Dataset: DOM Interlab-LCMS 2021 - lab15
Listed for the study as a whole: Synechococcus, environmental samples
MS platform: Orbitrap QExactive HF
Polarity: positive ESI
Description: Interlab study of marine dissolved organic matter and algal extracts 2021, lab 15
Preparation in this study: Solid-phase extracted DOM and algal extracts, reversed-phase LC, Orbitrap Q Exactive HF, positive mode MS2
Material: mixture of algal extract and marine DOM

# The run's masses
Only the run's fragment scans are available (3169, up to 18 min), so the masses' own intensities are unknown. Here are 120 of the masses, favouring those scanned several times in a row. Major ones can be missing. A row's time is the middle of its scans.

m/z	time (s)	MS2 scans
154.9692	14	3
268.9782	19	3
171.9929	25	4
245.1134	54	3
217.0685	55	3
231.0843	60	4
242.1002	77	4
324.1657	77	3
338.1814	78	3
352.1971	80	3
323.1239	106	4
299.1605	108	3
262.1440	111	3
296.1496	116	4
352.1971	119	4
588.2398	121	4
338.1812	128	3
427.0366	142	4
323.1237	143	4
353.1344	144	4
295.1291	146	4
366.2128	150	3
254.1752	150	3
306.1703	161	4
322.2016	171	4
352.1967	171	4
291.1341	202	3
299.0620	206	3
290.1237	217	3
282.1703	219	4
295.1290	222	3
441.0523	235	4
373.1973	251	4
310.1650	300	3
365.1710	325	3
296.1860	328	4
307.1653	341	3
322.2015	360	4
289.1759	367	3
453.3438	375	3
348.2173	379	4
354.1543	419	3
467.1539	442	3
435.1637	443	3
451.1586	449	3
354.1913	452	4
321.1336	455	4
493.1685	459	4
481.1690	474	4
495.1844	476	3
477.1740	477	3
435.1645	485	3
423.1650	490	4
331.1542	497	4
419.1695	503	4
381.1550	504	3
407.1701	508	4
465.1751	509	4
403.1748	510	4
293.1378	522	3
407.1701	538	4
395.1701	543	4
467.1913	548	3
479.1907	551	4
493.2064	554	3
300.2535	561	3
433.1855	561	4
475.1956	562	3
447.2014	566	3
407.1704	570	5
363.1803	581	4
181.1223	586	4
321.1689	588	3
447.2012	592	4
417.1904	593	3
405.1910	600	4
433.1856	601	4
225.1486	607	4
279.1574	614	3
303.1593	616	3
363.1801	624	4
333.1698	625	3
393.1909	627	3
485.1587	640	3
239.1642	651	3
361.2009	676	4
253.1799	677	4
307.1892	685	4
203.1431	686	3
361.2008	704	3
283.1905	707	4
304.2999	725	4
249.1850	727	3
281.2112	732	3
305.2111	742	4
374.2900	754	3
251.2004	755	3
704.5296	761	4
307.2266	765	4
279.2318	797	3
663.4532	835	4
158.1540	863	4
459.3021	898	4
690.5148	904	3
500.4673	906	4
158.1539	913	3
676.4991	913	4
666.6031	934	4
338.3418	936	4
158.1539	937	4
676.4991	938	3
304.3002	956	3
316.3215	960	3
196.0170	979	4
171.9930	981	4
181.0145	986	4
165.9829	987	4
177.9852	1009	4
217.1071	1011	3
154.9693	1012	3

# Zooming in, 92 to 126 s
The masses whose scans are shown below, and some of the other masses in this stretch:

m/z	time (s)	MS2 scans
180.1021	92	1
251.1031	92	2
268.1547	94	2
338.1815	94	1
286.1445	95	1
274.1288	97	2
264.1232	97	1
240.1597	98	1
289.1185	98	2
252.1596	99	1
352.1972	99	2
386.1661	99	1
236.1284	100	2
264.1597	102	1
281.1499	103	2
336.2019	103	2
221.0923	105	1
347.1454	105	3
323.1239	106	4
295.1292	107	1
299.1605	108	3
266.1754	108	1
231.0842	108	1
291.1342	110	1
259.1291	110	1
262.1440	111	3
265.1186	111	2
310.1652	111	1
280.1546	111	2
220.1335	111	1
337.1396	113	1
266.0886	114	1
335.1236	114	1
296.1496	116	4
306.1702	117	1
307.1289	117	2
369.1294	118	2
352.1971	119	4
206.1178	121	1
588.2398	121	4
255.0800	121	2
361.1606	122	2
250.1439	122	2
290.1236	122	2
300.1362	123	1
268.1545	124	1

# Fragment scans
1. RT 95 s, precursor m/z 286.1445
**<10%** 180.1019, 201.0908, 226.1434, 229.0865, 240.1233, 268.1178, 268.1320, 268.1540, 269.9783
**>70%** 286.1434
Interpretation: Likely formula C17H19NO3 ([M+H]+, ion C17H20NO3+).

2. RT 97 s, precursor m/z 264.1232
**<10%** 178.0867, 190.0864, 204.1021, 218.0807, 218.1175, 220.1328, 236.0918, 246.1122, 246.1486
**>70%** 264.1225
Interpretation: Ion formula C14H18NO4+; adduct and structure open. Estimated probability 1.00.
Peak formulas, by exact mass: m/z 264.1225 precursor | m/z 246.1122 C14H16NO3+ (H2O lost) | m/z 236.0918 C12H14NO4+ (C2H4 lost) | m/z 220.1328 C13H18NO2+ (CO2 lost) | m/z 218.1175 C13H16NO2+ (CH2O2 lost) | m/z 204.1021 C12H14NO2+ (C2H4O2 lost) | m/z 190.0864 C11H12NO2+ (C3H6O2 lost) | m/z 178.0867 C10H12NO2+ (C4H6O2 lost)

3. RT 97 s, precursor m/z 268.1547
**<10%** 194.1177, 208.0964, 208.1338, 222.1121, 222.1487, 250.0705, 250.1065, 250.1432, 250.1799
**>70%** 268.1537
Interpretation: Ion formula C14H22NO4+; adduct and structure open. Estimated probability 0.94.
Peak formulas, by exact mass: m/z 268.1537 precursor | m/z 222.1487 C13H20NO2+ (CH2O2 lost) | m/z 222.1121 C12H16NO3+ (C2H6O lost) | m/z 208.1338 C12H18NO2+ (C2H4O2 lost) | m/z 208.0964 C11H14NO3+ (C3H8O lost) | m/z 194.1177 C11H16NO2+ (C3H6O2 lost)

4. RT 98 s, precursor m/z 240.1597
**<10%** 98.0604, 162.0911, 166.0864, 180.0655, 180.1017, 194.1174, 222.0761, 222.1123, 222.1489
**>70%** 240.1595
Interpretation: Ion formula C13H22NO3+; adduct and structure open. Estimated probability 1.00.
Peak formulas, by exact mass: m/z 240.1595 precursor | m/z 222.1489 C13H20NO2+ (H2O lost) | m/z 194.1174 C11H16NO2+ (C2H6O lost) | m/z 180.1017 C10H14NO2+ (C3H8O lost) | m/z 166.0864 C9H12NO2+ (C4H10O lost) | m/z 162.0911 C10H12NO+ | m/z 98.0604 C5H8NO+

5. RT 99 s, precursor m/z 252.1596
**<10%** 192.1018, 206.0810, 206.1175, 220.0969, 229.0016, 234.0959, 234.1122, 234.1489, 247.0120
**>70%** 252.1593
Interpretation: Ion formula probably C14H22NO3+.

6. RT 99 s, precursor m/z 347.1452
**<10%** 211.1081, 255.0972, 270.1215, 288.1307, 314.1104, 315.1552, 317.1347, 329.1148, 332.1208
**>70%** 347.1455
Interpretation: Likely formula C14H22N2O8 ([M+H]+, ion C14H23N2O8+).

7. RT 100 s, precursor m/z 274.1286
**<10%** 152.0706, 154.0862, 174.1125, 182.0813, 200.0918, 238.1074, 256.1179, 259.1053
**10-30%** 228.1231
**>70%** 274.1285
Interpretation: Likely formula C12H19NO6 ([M+H]+, ion C12H20NO6+). Estimated probability 0.98.
Peak formulas, by exact mass: m/z 274.1285 precursor | m/z 259.1053 C11H17NO6+• | m/z 256.1179 C12H18NO5+ (H2O lost) | m/z 238.1074 C12H16NO4+ (2 H2O lost) | m/z 228.1231 C11H18NO4+ (CH2O2 lost) | m/z 200.0918 C9H14NO4+ (C3H6O2 lost) | m/z 182.0813 C9H12NO3+ (C3H8O3 lost) | m/z 174.1125 C8H16NO3+ | m/z 154.0862 C8H12NO2+ | m/z 152.0706 C8H10NO2+

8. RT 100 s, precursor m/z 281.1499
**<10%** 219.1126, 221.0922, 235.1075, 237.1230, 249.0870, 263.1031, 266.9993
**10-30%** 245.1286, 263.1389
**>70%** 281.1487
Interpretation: Ion formula C14H21N2O4+; adduct and structure open. Estimated probability 0.99.
Ranked candidates for C14H20N2O4 [M+H]+: NCCCC(NC(Cc1ccccc1)C(=O)O)C(=O)O, p=0.16 | 2,5-bis(propylamino)terephthalic acid, CCCNc1cc(C(=O)O)c(NCCC)cc1C(=O)O, p=0.09 | something else, p=0.75
Peak formulas, by exact mass: m/z 281.1487 precursor | m/z 263.1389 C14H19N2O3+ (H2O lost) | m/z 245.1286 C14H17N2O2+ (2 H2O lost) | m/z 237.1230 C12H17N2O3+ (C2H4O lost) | m/z 235.1075 C12H15N2O3+ (C2H6O lost) | m/z 221.0922 C11H13N2O3+ (C3H8O lost) | m/z 219.1126 C12H15N2O2+ (C2H6O2 lost)

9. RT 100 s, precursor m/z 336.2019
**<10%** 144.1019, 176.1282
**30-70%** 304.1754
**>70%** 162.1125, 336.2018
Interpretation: Likely formula C15H29NO7 ([M+H]+, ion C15H30NO7+). Estimated probability 0.71.
Peak formulas, by exact mass: m/z 336.2018 precursor | m/z 304.1754 C14H26NO6+ (CH4O lost) | m/z 176.1282 C8H18NO3+ | m/z 162.1125 C7H16NO3+ | m/z 144.1019 C7H14NO2+

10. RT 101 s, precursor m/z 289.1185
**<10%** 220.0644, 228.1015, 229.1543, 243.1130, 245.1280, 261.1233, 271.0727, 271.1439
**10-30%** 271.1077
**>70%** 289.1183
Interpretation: Likely formula C15H16N2O4 ([M+H]+, ion C15H17N2O4+). Estimated probability 0.72.
Peak formulas, by exact mass: m/z 289.1183 precursor | m/z 271.1077 C15H15N2O3+ (H2O lost) | m/z 261.1233 C14H17N2O3+ (CO lost) | m/z 243.1130 C14H15N2O2+ (CH2O2 lost)

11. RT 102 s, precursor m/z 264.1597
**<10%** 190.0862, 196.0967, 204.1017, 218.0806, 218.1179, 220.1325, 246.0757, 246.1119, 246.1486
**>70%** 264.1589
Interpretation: Ion formula probably C15H22NO3+. This spectrum alone may not be enough to confirm it.

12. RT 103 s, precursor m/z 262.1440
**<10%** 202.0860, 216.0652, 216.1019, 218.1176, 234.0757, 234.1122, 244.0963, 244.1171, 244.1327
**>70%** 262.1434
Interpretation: Ion formula C15H20NO3+; adduct and structure open. Estimated probability 0.99.
Peak formulas, by exact mass: m/z 262.1434 precursor | m/z 234.1122 C13H16NO3+ (C2H4 lost) | m/z 218.1176 C13H16NO2+ (C2H4O lost) | m/z 216.1019 C13H14NO2+ (C2H6O lost) | m/z 202.0860 C12H12NO2+ (C3H8O lost)

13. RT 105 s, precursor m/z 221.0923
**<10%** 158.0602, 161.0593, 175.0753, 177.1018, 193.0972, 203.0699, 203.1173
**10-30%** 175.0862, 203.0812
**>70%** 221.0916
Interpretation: Likely formula C11H12N2O3 ([M+H]+, ion C11H13N2O3+). Estimated probability 0.94.
Peak formulas, by exact mass: m/z 221.0916 precursor | m/z 203.0812 C11H11N2O2+ (H2O lost) | m/z 193.0972 C10H13N2O2+ (CO lost) | m/z 177.1018 C10H13N2O+ (CO2 lost) | m/z 175.0862 C10H11N2O+ (CH2O2 lost) | m/z 161.0593 C10H9O2+ (CH4N2O lost) | m/z 158.0602 C10H8NO+ (CH5NO2 lost)

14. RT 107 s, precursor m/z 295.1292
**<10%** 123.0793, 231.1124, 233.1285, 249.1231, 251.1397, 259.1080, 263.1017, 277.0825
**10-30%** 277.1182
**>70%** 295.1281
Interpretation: Ion formula C14H19N2O5+; adduct and structure open. Estimated probability 0.95.
Peak formulas, by exact mass: m/z 295.1281 precursor | m/z 277.1182 C14H17N2O4+ (H2O lost) | m/z 259.1080 C14H15N2O3+ (2 H2O lost) | m/z 251.1397 C13H19N2O3+ (CO2 lost) | m/z 249.1231 C13H17N2O3+ (CH2O2 lost) | m/z 233.1285 C13H17N2O2+ (CH2O3 lost)

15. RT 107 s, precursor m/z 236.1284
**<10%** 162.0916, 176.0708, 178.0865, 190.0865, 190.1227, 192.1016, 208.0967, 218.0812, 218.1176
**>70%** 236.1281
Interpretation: Ion formula C13H18NO3+; adduct and structure open. Estimated probability 1.00.
Peak formulas, by exact mass: m/z 236.1281 precursor | m/z 218.1176 C13H16NO2+ (H2O lost) | m/z 208.0967 C11H14NO3+ (C2H4 lost) | m/z 192.1016 C11H14NO2+ (C2H4O lost) | m/z 190.1227 C12H16NO+ (CH2O2 lost) | m/z 190.0865 C11H12NO2+ (C2H6O lost) | m/z 178.0865 C10H12NO2+ (C3H6O lost) | m/z 176.0708 C10H10NO2+ (C3H8O lost) | m/z 162.0916 C10H12NO+ (C3H6O2 lost)

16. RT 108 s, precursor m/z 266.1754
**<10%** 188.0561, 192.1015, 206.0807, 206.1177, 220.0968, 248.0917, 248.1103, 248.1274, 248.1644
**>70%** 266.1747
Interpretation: Neutral losses: H2O to 248.1644.

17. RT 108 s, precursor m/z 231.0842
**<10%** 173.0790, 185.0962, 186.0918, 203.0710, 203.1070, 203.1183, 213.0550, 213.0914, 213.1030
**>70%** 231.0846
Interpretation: Unknown.

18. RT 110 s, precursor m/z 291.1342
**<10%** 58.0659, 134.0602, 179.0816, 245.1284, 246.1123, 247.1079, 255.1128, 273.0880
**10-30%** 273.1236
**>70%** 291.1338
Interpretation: Ion formula C15H19N2O4+; adduct and structure open. Estimated probability 0.96.
Peak formulas, by exact mass: m/z 291.1338 precursor | m/z 273.1236 C15H17N2O3+ (H2O lost) | m/z 255.1128 C15H15N2O2+ (2 H2O lost) | m/z 247.1079 C13H15N2O3+ (C2H4O lost) | m/z 246.1123 C14H16NO3+ (CH3NO lost) | m/z 245.1284 C14H17N2O2+ (CH2O2 lost) | m/z 179.0816 C9H11N2O2+ | m/z 134.0602 C8H8NO+ | m/z 58.0659 C3H8N+

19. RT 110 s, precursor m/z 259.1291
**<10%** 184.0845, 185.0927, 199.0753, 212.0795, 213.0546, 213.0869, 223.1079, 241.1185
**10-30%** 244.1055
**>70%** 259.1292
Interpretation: Likely formula C11H18N2O5 ([M+H]+, ion C11H19N2O5+). Estimated probability 0.97.
Ranked candidates for C11H18N2O5 [M+H]+: aplysiapalythine C, CN=C1CC(O)(CO)CC(NCC(=O)O)=C1OC, p=0.29 | COC1=C(NC=C(O)CO)CC(O)(CO)CC1=N (in silico), p=0.06 | something else, p=0.65
Peak formulas, by exact mass: m/z 259.1292 precursor | m/z 244.1055 C10H16N2O5+• | m/z 241.1185 C11H17N2O4+ (H2O lost) | m/z 223.1079 C11H15N2O3+ (2 H2O lost) | m/z 213.0869 C9H13N2O4+ (C2H6O lost) | m/z 212.0795 C9H12N2O4+• | m/z 185.0927 C8H13N2O3+ (C3H6O2 lost) | m/z 184.0845 C8H12N2O3+•

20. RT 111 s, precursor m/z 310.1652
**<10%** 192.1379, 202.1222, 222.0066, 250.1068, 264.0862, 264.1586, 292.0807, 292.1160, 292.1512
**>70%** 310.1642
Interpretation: Ion formula probably C16H24NO5+. This ion alone may not settle the call.

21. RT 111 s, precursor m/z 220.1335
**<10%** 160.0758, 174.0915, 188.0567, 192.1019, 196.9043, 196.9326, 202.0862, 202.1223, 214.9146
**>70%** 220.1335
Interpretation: Likely formula C13H17NO2 ([M+H]+, ion C13H18NO2+).

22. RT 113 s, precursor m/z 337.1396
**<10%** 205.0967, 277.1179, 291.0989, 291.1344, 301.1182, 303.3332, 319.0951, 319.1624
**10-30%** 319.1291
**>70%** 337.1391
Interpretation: Ion formula probably C16H21N2O6+. Estimated probability 0.85.
Peak formulas, by exact mass: m/z 337.1391 precursor | m/z 319.1291 C16H19N2O5+ (H2O lost) | m/z 301.1182 C16H17N2O4+ (2 H2O lost) | m/z 291.1344 C15H19N2O4+ (CH2O2 lost) | m/z 291.0989 C14H15N2O5+ (C2H6O lost) | m/z 205.0967 C11H13N2O2+

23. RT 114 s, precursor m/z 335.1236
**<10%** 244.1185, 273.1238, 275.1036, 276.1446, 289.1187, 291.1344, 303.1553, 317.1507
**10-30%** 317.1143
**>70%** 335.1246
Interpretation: Ion formula probably C16H19N2O6+. This ion alone may not settle the call. Estimated probability 0.58.
Peak formulas, by exact mass: m/z 335.1246 precursor | m/z 317.1143 C16H17N2O5+ (H2O lost) | m/z 291.1344 C15H19N2O4+ (CO2 lost) | m/z 289.1187 C15H17N2O4+ (CH2O2 lost) | m/z 275.1036 C14H15N2O4+ (C2H4O2 lost) | m/z 273.1238 C15H17N2O3+ (CH2O3 lost)

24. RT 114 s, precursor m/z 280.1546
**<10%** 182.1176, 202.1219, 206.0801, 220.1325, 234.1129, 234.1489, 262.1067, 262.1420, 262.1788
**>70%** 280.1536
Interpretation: Ion formula C15H22NO4+; adduct and structure open. This scan alone may not settle the call.

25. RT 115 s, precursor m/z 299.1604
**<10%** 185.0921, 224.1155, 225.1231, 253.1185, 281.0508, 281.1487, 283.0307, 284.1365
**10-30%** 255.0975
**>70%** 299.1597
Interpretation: Likely formula C14H22N2O5 ([M+H]+, ion C14H23N2O5+). Estimated probability 0.96.
Peak formulas, by exact mass: m/z 299.1597 precursor | m/z 284.1365 C13H20N2O5+• | m/z 255.0975 C11H15N2O5+ (C3H8 lost) | m/z 253.1185 C12H17N2O4+ (C2H6O lost) | m/z 225.1231 C11H17N2O3+ (C3H6O2 lost) | m/z 224.1155 C11H16N2O3+• | m/z 185.0921 C8H13N2O3+

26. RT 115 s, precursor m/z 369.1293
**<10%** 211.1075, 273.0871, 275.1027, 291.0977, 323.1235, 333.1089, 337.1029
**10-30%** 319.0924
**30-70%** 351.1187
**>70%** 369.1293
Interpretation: Likely formula C16H20N2O8 ([M+H]+, ion C16H21N2O8+). Estimated probability 0.83.
Peak formulas, by exact mass: m/z 369.1293 precursor | m/z 351.1187 C16H19N2O7+ (H2O lost) | m/z 337.1029 C15H17N2O7+ (CH4O lost) | m/z 333.1089 C16H17N2O6+ (2 H2O lost) | m/z 319.0924 C15H15N2O6+ | m/z 291.0977 C14H15N2O5+ (C2H6O3 lost) | m/z 275.1027 C14H15N2O4+ (C2H6O4 lost) | m/z 273.0871 C14H13N2O4+ | m/z 211.1075 C10H15N2O3+

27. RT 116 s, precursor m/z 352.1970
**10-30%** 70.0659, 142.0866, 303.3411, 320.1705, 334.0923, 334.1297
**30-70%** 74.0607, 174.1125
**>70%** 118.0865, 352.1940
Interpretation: Likely formula C15H29NO8 ([M+H]+, ion C15H30NO8+). This scan alone may not settle the call. Estimated probability 0.73.
Peak formulas, by exact mass: m/z 352.1940 precursor | m/z 320.1705 C14H26NO7+ (CH4O lost) | m/z 174.1125 C8H16NO3+ | m/z 142.0866 C7H12NO2+ | m/z 118.0865 C5H12NO2+ | m/z 74.0607 C3H8NO+ | m/z 70.0659 C4H8N+

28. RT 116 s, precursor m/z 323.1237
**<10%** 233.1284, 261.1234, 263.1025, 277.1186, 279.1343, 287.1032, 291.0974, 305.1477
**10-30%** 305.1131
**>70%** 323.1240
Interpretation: Ion formula C15H19N2O6+; adduct and structure open. Estimated probability 0.99.
Peak formulas, by exact mass: m/z 323.1240 precursor | m/z 305.1131 C15H17N2O5+ (H2O lost) | m/z 291.0974 C14H15N2O5+ (CH4O lost) | m/z 287.1032 C15H15N2O4+ (2 H2O lost) | m/z 279.1343 C14H19N2O4+ (CO2 lost) | m/z 277.1186 C14H17N2O4+ (CH2O2 lost) | m/z 263.1025 C13H15N2O4+ (C2H4O2 lost) | m/z 261.1234 C14H17N2O3+ (CH2O3 lost) | m/z 233.1284 C13H17N2O2+ (C2H2O4 lost)

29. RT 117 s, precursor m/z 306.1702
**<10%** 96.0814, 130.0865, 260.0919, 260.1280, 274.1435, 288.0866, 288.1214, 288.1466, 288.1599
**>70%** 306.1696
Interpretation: Ion formula C17H24NO4+; adduct and structure open.

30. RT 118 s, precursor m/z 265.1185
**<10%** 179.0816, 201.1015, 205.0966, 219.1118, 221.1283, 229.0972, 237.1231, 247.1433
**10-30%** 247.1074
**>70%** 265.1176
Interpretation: Ion formula probably C13H17N2O4+. This scan alone may not settle the call. Estimated probability 0.74.
Peak formulas, by exact mass: m/z 265.1176 precursor | m/z 247.1074 C13H15N2O3+ (H2O lost) | m/z 237.1231 C12H17N2O3+ (CO lost) | m/z 229.0972 C13H13N2O2+ (2 H2O lost) | m/z 221.1283 C12H17N2O2+ (CO2 lost) | m/z 179.0816 C9H11N2O2+ (C4H6O2 lost)

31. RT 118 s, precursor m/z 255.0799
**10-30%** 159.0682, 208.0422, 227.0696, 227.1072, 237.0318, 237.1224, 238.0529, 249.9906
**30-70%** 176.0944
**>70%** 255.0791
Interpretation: Ion formula C11H15N2O3S+; adduct and structure open.

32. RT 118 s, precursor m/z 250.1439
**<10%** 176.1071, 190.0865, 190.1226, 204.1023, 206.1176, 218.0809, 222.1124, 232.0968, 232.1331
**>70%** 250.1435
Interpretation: Ion formula C14H20NO3+; adduct and structure open. Estimated probability 0.99.
Peak formulas, by exact mass: m/z 250.1435 precursor | m/z 232.1331 C14H18NO2+ (H2O lost) | m/z 222.1124 C12H16NO3+ (C2H4 lost) | m/z 206.1176 C12H16NO2+ (C2H4O lost) | m/z 204.1023 C12H14NO2+ (C2H6O lost) | m/z 190.1226 C12H16NO+ (C2H4O2 lost) | m/z 190.0865 C11H12NO2+ (C3H8O lost) | m/z 176.1071 C11H14NO+ (C3H6O2 lost)

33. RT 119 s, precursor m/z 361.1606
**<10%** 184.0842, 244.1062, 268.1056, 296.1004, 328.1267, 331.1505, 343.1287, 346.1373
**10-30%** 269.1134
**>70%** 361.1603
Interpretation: Likely formula C15H24N2O8 ([M+H]+, ion C15H25N2O8+). Estimated probability 0.95. Class: Carboxylic acids and derivatives.
Peak formulas, by exact mass: m/z 361.1603 precursor | m/z 346.1373 C14H22N2O8+• | m/z 331.1505 C14H23N2O7+ (CH2O lost) | m/z 328.1267 C14H20N2O7+• | m/z 296.1004 C13H16N2O6+• | m/z 269.1134 C12H17N2O5+ (C3H8O3 lost) | m/z 268.1056 C12H16N2O5+• | m/z 244.1062 C10H16N2O5+•

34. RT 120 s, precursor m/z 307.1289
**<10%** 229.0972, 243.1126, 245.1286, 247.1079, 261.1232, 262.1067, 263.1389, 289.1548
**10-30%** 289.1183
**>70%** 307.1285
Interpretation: Ion formula C15H19N2O5+; adduct and structure open. Estimated probability 0.99.
Peak formulas, by exact mass: m/z 307.1285 precursor | m/z 289.1183 C15H17N2O4+ (H2O lost) | m/z 263.1389 C14H19N2O3+ (CO2 lost) | m/z 261.1232 C14H17N2O3+ (CH2O2 lost) | m/z 247.1079 C13H15N2O3+ (C2H4O2 lost) | m/z 245.1286 C14H17N2O2+ (CH2O3 lost) | m/z 243.1126 C14H15N2O2+ (CH2O2 + H2O lost) | m/z 229.0972 C13H13N2O2+ (C2H6O3 lost)

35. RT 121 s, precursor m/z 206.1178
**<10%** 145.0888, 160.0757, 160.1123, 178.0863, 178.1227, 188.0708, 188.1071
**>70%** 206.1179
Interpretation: Ion formula C12H16NO2+; adduct and structure open. Estimated probability 1.00.
Peak formulas, by exact mass: m/z 206.1179 precursor | m/z 188.1071 C12H14NO+ (H2O lost) | m/z 178.1227 C11H16NO+ (CO lost) | m/z 178.0863 C10H12NO2+ (C2H4 lost) | m/z 160.1123 C11H14N+ (CH2O2 lost) | m/z 160.0757 C10H10NO+ (C2H6O lost) | m/z 145.0888 C10H11N+•

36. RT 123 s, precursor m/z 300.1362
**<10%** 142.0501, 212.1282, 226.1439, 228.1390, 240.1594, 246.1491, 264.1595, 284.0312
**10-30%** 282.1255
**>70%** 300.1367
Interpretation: Ion formula probably C15H23ClNO3+. Estimated probability 0.75.
Peak formulas, by exact mass: m/z 300.1367 precursor | m/z 282.1255 C15H21ClNO2+ (H2O lost) | m/z 264.1595 C15H22NO3+ (HCl lost) | m/z 246.1491 C15H20NO2+ | m/z 240.1594 C13H22NO3+ (C2HCl lost) | m/z 228.1390 C15H18NO+ | m/z 226.1439 C12H20NO3+ (C3H3Cl lost) | m/z 212.1282 C11H18NO3+ (C4H5Cl lost) | m/z 142.0501 C6H8NO3+

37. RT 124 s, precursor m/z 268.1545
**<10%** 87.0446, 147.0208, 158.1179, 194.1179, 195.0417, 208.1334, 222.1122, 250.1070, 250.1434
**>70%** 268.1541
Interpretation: Likely formula C14H21NO4 ([M+H]+, ion C14H22NO4+). Estimated probability 0.71.
Peak formulas, by exact mass: m/z 268.1541 precursor | m/z 250.1434 C14H20NO3+ (H2O lost) | m/z 222.1122 C12H16NO3+ (C2H6O lost) | m/z 208.1334 C12H18NO2+ (C2H4O2 lost) | m/z 194.1179 C11H16NO2+ (C3H6O2 lost) | m/z 158.1179 C8H16NO2+ | m/z 87.0446 C4H7O2+

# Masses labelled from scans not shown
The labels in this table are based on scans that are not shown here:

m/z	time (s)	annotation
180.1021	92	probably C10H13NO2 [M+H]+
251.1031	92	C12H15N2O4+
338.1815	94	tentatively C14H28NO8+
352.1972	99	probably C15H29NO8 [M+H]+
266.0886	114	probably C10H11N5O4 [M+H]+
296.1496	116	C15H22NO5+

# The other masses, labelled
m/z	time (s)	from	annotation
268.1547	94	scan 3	C14H22NO4+
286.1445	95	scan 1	probably C17H19NO3 [M+H]+
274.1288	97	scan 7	probably C12H19NO6 [M+H]+
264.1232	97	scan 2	C14H18NO4+
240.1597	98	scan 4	C13H22NO3+
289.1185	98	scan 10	probably C15H16N2O4 [M+H]+
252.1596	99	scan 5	tentatively C14H22NO3+
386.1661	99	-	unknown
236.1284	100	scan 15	C13H18NO3+
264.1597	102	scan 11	tentatively C15H22NO3+
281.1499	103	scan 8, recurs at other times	C14H21N2O4+ (perhaps background, or a peak's tail)
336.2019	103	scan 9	probably C15H29NO7 [M+H]+
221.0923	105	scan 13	probably C11H12N2O3 [M+H]+
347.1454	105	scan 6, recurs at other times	probably C14H22N2O8 [M+H]+ (perhaps background, or a peak's tail)
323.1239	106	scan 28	C15H19N2O6+
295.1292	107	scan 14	C14H19N2O5+
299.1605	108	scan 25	probably C14H22N2O5 [M+H]+
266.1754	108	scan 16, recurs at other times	unknown (perhaps background, or a peak's tail)
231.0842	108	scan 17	unknown
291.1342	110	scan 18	C15H19N2O4+
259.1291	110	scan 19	probably C11H18N2O5 [M+H]+
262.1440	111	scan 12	C15H20NO3+
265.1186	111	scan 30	tentatively C13H17N2O4+
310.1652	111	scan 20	tentatively C16H24NO5+
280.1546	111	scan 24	probably C15H22NO4+
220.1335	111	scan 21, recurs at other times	probably C13H17NO2 [M+H]+ (perhaps background, or a peak's tail)
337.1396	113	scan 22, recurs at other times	tentatively C16H21N2O6+ (perhaps background, or a peak's tail)
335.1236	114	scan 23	tentatively C16H19N2O6+
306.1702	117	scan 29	probably C17H24NO4+
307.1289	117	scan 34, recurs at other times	C15H19N2O5+ (perhaps background, or a peak's tail)
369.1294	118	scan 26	probably C16H20N2O8 [M+H]+
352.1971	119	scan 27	probably C15H29NO8 [M+H]+
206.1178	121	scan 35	C12H16NO2+
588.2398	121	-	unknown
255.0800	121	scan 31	probably C11H15N2O3S+
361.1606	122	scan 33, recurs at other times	probably C15H24N2O8 [M+H]+ (perhaps background, or a peak's tail)
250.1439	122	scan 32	C14H20NO3+
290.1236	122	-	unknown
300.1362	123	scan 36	tentatively C15H23ClNO3+
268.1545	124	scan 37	probably C14H21NO4 [M+H]+